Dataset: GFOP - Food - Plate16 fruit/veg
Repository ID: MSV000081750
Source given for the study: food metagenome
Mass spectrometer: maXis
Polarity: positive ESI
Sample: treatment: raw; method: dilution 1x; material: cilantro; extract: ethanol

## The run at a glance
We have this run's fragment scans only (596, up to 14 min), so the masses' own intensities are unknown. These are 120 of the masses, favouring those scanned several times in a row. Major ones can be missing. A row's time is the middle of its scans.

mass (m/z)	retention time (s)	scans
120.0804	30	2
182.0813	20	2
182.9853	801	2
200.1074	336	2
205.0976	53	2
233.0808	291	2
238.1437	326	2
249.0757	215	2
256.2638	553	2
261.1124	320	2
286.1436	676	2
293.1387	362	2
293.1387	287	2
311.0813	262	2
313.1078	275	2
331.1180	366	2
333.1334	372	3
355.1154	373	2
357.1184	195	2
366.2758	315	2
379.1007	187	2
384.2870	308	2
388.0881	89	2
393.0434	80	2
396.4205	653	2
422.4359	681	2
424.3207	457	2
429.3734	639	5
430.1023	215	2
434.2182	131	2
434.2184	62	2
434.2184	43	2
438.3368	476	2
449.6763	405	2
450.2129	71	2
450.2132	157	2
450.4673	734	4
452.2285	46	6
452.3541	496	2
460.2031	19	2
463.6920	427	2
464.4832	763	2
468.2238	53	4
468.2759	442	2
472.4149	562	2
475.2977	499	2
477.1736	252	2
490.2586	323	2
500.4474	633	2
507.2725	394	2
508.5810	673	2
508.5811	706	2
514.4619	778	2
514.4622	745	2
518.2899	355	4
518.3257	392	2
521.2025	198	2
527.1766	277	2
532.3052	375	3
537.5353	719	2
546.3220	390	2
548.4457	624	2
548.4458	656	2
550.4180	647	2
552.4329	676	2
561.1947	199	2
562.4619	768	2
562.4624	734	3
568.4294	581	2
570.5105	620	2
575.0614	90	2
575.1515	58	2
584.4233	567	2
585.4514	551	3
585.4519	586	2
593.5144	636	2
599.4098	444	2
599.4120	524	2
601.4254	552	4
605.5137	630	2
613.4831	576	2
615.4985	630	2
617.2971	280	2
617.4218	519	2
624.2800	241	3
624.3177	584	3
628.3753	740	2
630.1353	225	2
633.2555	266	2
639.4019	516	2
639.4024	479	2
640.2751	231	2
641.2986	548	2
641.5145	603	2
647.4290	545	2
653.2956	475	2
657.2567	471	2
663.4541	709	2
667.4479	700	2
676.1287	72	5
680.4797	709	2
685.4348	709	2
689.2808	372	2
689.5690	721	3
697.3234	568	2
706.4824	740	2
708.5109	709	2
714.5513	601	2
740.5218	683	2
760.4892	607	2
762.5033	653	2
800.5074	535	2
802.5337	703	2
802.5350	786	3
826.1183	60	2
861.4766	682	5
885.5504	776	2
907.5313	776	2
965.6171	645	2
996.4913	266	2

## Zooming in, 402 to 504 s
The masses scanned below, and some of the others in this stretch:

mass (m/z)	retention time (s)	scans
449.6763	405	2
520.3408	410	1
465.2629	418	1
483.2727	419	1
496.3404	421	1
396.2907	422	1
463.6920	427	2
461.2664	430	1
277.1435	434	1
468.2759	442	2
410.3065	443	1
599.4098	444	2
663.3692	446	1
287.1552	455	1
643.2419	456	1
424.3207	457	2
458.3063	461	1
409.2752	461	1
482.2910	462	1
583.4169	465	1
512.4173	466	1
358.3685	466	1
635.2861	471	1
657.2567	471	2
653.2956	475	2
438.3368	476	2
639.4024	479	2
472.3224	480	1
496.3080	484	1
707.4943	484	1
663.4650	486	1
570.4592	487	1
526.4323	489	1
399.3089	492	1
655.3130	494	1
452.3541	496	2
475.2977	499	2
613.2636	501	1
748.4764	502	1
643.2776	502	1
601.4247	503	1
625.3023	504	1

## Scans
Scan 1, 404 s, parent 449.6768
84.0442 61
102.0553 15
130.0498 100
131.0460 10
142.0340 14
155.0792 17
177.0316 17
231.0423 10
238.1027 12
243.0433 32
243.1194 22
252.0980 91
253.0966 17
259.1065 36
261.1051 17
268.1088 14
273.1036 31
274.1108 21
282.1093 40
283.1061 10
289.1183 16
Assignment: Fragments with one fitting formula: 130.0498 C5H8NO3+, 102.0553 C4H8NO2+, 84.0442 C4H6NO+. Possible markers: 84.0442 (glutamate or glutamine fragment). No formula scored well. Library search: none.

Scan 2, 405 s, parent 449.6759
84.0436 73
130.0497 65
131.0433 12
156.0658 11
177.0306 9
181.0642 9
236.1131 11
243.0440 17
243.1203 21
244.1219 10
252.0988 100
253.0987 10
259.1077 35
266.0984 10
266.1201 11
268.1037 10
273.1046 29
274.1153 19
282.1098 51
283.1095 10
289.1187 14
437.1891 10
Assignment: Fragments with one fitting formula: 156.0658 C7H10NO3+, 130.0497 C5H8NO3+, 84.0436 C4H6NO+. Possible markers: 84.0436 (glutamate or glutamine fragment). No formula scored well. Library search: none.

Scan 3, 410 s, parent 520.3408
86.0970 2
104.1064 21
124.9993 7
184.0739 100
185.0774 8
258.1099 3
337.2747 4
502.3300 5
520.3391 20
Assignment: Fragments are those of a lysophosphatidylcholine. Mass fits LPC 18:2, C26H50NO7P, as [M+H]+.
Annotated peaks:
- 104.1064 C5H14NO+
- 124.9993 C2H6O4P+
- 502.3300 C26H49NO6P+ loss of H2O
- 520.3391 precursor

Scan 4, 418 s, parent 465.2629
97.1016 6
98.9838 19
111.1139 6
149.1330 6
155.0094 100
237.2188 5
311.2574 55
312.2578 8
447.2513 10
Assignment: A weak lead: LPG 16:1, C22H43O9P, [M+H-H2O]+. (p = 0.66).
Annotated peaks:
- 97.1016 C7H13+
- 98.9838 H4O4P+
- 149.1330 C11H17+
- 155.0094 C3H8O5P+
- 311.2574 C19H35O3+ loss of C3H7O5P
- 447.2513 C22H40O7P+ loss of H2O

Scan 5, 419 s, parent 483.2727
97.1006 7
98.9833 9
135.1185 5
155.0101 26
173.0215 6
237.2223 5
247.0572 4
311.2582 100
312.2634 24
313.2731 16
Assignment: Appears at about the same time as scan 4, and together they fit one molecule, C22H43O9P, as [M+H-H2O]+ there and [M+H]+ here. A weak lead: LPG 16:1, C22H43O9P, [M+H]+. (p = 0.57).
Annotated peaks:
- 97.1006 C7H13+
- 98.9833 H4O4P+
- 155.0101 C3H8O5P+
- 173.0215 C3H10O6P+
- 311.2582 C19H35O3+ loss of C3H9O6P
- 313.2731 C19H37O3+ loss of C3H7O6P

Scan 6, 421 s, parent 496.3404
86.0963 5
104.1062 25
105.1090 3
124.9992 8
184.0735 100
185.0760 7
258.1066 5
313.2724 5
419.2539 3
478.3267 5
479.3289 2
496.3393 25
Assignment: LPC 16:0, C24H50NO7P, [M+H]+; lysophosphatidylcholine by its class-specific fragments.
Annotated peaks:
- 86.0963 C5H12N+
- 104.1062 C5H14NO+
- 124.9992 C2H6O4P+
- 184.0735 C5H15NO4P+
- 313.2724 C19H37O3+ loss of C5H14NO4P
- 478.3267 C24H49NO6P+ loss of H2O
- 496.3393 precursor

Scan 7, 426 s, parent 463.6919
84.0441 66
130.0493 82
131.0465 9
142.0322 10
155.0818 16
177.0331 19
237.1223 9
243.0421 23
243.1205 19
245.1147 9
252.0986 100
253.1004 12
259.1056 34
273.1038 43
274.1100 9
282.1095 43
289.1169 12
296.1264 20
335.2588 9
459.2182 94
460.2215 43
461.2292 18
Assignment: Fragments with one fitting formula: 130.0493 C5H8NO3+, 84.0441 C4H6NO+. Possible markers: 84.0441 (glutamate or glutamine fragment). No formula scored well. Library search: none.

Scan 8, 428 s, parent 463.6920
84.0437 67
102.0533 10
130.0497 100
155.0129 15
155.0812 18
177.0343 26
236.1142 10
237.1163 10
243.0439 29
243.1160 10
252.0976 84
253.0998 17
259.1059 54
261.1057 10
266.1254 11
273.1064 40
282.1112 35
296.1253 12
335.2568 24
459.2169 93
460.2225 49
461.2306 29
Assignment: Fragments with one fitting formula: 155.0812 C7H11N2O2+, 130.0497 C5H8NO3+, 84.0437 C4H6NO+. Possible markers: 84.0437 (glutamate or glutamine fragment). No formula scored well. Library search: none.

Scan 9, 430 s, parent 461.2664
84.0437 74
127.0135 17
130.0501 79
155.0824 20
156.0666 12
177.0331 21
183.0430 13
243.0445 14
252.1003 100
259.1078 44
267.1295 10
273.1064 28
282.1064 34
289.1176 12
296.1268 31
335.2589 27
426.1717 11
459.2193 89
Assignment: Composition C23H42O7P+; not identified further. A better scan would help confirm this. Much of the strong signal is not assigned to this ion.

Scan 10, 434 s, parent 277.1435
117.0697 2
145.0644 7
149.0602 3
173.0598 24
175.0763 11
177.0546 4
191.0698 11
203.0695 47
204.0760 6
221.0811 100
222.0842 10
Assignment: Likely formula C16H20O4 ([M+H]+, ion C16H21O4+). (p = 0.85).
Possible structures for C16H20O4 [M+H]+ (probability):
- COc1cc2c(c(O)c1CC=C(C)C)C(=O)OC(C)C2 (in silico) (0.13)
- something else (0.87)
Annotated peaks:
- 145.0644 C10H9O+ loss of C6H12O3
- 173.0598 C11H9O2+ loss of C5H12O2
- 177.0546 C10H9O3+ loss of C6H12O
- 191.0698 C11H11O3+ loss of C5H10O
- 203.0695 C12H11O3+ loss of C4H10O
- 221.0811 C12H13O4+ loss of C4H8

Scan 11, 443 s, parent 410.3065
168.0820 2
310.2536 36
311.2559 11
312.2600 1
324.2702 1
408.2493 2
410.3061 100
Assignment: Tentative composition C27H40NO2+. (p = 0.65).
Possible structures for C27H39NO2 [M+H]+ (probability):
- tert-butyl 3-tetradeca-2,3-dienylindole-1-carboxylate, CCCCCCCCCCC=C=CCc1cn(C(=O)OC(C)(C)C)c2ccccc12 (0.16)
- something else (0.84)
Annotated peaks:
- 310.2536 C22H32N+ loss of C5H8O2
- 410.3061 precursor

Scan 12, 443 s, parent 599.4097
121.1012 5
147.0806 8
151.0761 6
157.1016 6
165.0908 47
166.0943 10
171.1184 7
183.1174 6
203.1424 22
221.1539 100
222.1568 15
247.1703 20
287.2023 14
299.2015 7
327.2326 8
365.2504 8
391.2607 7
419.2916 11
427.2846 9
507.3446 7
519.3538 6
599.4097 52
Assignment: Tentative composition C40H55O4+. (p = 0.76). Likely class: Prenol lipids.
Annotated peaks:
- 121.1012 C9H13+
- 147.0806 C10H11O+
- 157.1016 C12H13+
- 165.0908 C10H13O2+
- 203.1424 C14H19O+
- 221.1539 C14H21O2+
- 327.2326 C22H31O2+
- 391.2607 C27H35O2+
- 419.2916 C29H39O2+ loss of C11H16O2
- 427.2846 C27H39O4+ loss of C13H16
- 507.3446 C33H47O4+ loss of C7H8
- 599.4097 precursor

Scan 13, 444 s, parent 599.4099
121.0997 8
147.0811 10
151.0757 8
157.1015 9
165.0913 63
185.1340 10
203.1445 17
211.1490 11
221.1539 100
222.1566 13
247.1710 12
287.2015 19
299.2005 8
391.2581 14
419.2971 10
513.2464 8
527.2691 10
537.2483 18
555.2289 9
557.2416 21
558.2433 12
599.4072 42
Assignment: Fragments with one fitting formula: 165.0913 C10H13O2+, 157.1015 C12H13+, 151.0757 C9H11O2+. No formula scored well. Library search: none.

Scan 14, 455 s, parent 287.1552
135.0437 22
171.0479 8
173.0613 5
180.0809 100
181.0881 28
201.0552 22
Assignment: Ranked ion formulas (unconfirmed): C20H19N2+ 0.44. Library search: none.

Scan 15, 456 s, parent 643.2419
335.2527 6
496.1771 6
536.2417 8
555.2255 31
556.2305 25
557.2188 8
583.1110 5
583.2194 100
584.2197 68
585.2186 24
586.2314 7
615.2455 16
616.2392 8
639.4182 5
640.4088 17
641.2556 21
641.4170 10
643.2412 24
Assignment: Losses from the precursor: CO to 615.2455, C2H4O2 to 583.2194. No formula scored well. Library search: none.

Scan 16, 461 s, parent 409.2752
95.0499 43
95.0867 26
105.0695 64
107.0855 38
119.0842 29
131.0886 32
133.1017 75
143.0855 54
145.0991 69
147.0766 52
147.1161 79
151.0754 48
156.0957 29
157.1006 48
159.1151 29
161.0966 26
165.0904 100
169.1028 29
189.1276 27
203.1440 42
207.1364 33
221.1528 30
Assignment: Fragments with one fitting formula: 157.1006 C12H13+, 151.0754 C9H11O2+, 147.1161 C11H15+, 143.0855 C11H11+, 107.0855 C8H11+, 105.0695 C8H9+. No formula scored well. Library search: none.

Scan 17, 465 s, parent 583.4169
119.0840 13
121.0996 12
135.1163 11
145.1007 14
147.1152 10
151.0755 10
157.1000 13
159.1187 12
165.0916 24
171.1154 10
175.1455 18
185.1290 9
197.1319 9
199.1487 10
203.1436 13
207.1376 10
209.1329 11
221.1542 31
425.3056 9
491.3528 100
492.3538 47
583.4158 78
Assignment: Tentative composition C40H55O3+. The call may need more than this one scan. (p = 0.74).
Annotated peaks:
- 135.1163 C10H15+
- 145.1007 C11H13+
- 151.0755 C9H11O2+
- 157.1000 C12H13+
- 165.0916 C10H13O2+
- 171.1154 C13H15+
- 197.1319 C15H17+
- 207.1376 C13H19O2+
- 209.1329 C16H17+
- 425.3056 C28H41O3+ loss of C12H14
- 491.3528 C33H47O3+ loss of C7H8
- 583.4158 precursor

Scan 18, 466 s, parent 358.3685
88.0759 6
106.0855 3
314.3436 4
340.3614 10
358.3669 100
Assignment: Composition C22H48NO2+; not identified further. A better scan would help confirm this.

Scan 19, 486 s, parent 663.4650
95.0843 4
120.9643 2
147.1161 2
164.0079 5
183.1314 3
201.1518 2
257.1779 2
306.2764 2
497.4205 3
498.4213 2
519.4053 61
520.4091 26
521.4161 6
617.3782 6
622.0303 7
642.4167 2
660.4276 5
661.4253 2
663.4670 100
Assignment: Likely formula C33H68O11 ([M+Na]+, ion C33H68NaO11+). This ion alone may not settle the call. (p = 0.81).
Annotated peaks:
- 95.0843 C7H11+
- 497.4205 C30H57O5+
- 519.4053 C32H55O5+
- 663.4670 precursor

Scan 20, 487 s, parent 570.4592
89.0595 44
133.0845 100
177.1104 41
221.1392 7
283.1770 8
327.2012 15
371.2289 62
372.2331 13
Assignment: Composition C29H64NO9+; not identified further. A better scan would help confirm this.

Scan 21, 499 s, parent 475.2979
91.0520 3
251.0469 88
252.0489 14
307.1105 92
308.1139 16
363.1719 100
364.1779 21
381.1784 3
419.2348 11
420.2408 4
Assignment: Likely formula C28H43O4P ([M+H]+, ion C28H44O4P+). (p = 0.90). Likely class: Organic phosphoric acids and derivatives.
Annotated peaks:
- 251.0469 C12H12O4P+
- 363.1719 C20H28O4P+ loss of C8H16
- 419.2348 C24H36O4P+ loss of C4H8

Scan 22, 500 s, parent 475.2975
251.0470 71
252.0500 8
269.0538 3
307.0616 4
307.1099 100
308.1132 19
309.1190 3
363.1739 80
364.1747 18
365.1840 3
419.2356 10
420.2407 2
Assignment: Likely formula C28H43O4P ([M+H]+, ion C28H44O4P+). (p = 0.90). Likely class: Organic phosphoric acids and derivatives.
Annotated peaks:
- 251.0470 C12H12O4P+
- 307.1099 C16H20O4P+ loss of C12H24

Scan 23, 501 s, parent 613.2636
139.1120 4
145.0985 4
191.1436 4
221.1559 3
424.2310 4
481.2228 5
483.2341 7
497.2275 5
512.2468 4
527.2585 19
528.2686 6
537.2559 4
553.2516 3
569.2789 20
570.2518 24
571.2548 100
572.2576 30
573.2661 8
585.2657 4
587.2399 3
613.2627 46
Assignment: Ranked ion formulas (unconfirmed): C27H42N4O10P+ 0.28. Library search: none.

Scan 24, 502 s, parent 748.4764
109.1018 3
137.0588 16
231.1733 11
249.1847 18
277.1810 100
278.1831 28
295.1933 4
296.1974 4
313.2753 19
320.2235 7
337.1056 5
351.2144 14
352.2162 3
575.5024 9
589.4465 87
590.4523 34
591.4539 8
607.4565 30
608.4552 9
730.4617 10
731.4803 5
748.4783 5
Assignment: Tentative composition C38H71NO11P+.
Annotated peaks:
- 137.0588 C8H9O2+
- 231.1733 C16H23O+
- 249.1847 C16H25O2+
- 277.1810 C20H23N+•
- 296.1974 C13H31NO4P+
- 313.2753 C22H35N+•
- 337.1056 C20H17O5+
- 351.2144 C20H31O5+
- 575.5024 C37H67O4+ loss of CH4NO7P
- 589.4465 C36H61O6+
- 607.4565 C36H63O7+ loss of C2H8NO4P
- 730.4617 C38H69NO10P+ loss of H2O
- 748.4783 precursor

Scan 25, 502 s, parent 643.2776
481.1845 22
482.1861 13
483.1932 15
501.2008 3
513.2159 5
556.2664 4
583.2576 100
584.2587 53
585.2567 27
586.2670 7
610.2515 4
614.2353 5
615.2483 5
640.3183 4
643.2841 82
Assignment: No formula scored well. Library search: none.

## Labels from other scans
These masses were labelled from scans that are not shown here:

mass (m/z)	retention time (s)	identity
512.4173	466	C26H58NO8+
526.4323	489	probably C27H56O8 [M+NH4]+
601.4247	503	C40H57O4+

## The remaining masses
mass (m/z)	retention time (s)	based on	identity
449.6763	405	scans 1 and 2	unknown
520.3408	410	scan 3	LPC 18:2, C26H50NO7P [M+H]+
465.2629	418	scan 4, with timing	probably [M+H-H2O]+ of the molecule that gives 483.2727 (tentatively LPG 16:1)
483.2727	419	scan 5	tentatively LPG 16:1, C22H43O9P [M+H]+
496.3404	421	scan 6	LPC 16:0, C24H50NO7P [M+H]+
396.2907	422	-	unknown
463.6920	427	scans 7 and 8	unknown
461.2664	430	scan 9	probably C23H42O7P+ (the spectrum may be mixed)
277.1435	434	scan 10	probably C16H20O4 [M+H]+
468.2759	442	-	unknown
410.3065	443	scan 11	tentatively C27H40NO2+
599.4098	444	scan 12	tentatively C40H55O4+
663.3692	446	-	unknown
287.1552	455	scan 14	unknown
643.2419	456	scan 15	unknown
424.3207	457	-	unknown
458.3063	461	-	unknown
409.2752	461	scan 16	unknown
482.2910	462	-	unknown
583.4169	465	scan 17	tentatively C40H55O3+
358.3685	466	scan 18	probably C22H48NO2+
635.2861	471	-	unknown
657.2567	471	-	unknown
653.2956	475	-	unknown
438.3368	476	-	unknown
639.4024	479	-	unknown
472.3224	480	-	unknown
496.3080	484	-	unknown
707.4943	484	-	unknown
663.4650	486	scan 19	probably C33H68O11 [M+Na]+
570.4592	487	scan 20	probably C29H64NO9+
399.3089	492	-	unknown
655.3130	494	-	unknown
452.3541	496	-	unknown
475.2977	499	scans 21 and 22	probably C28H43O4P [M+H]+
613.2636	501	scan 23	unknown
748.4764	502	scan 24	tentatively C38H71NO11P+
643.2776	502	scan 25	unknown
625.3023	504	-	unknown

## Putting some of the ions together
- At 419 s, 2 masses probably come from one molecule, tentatively LPG 16:1 (C22H43O9P): 483.2727 [M+H]+ and 465.2629 [M+H-H2O]+.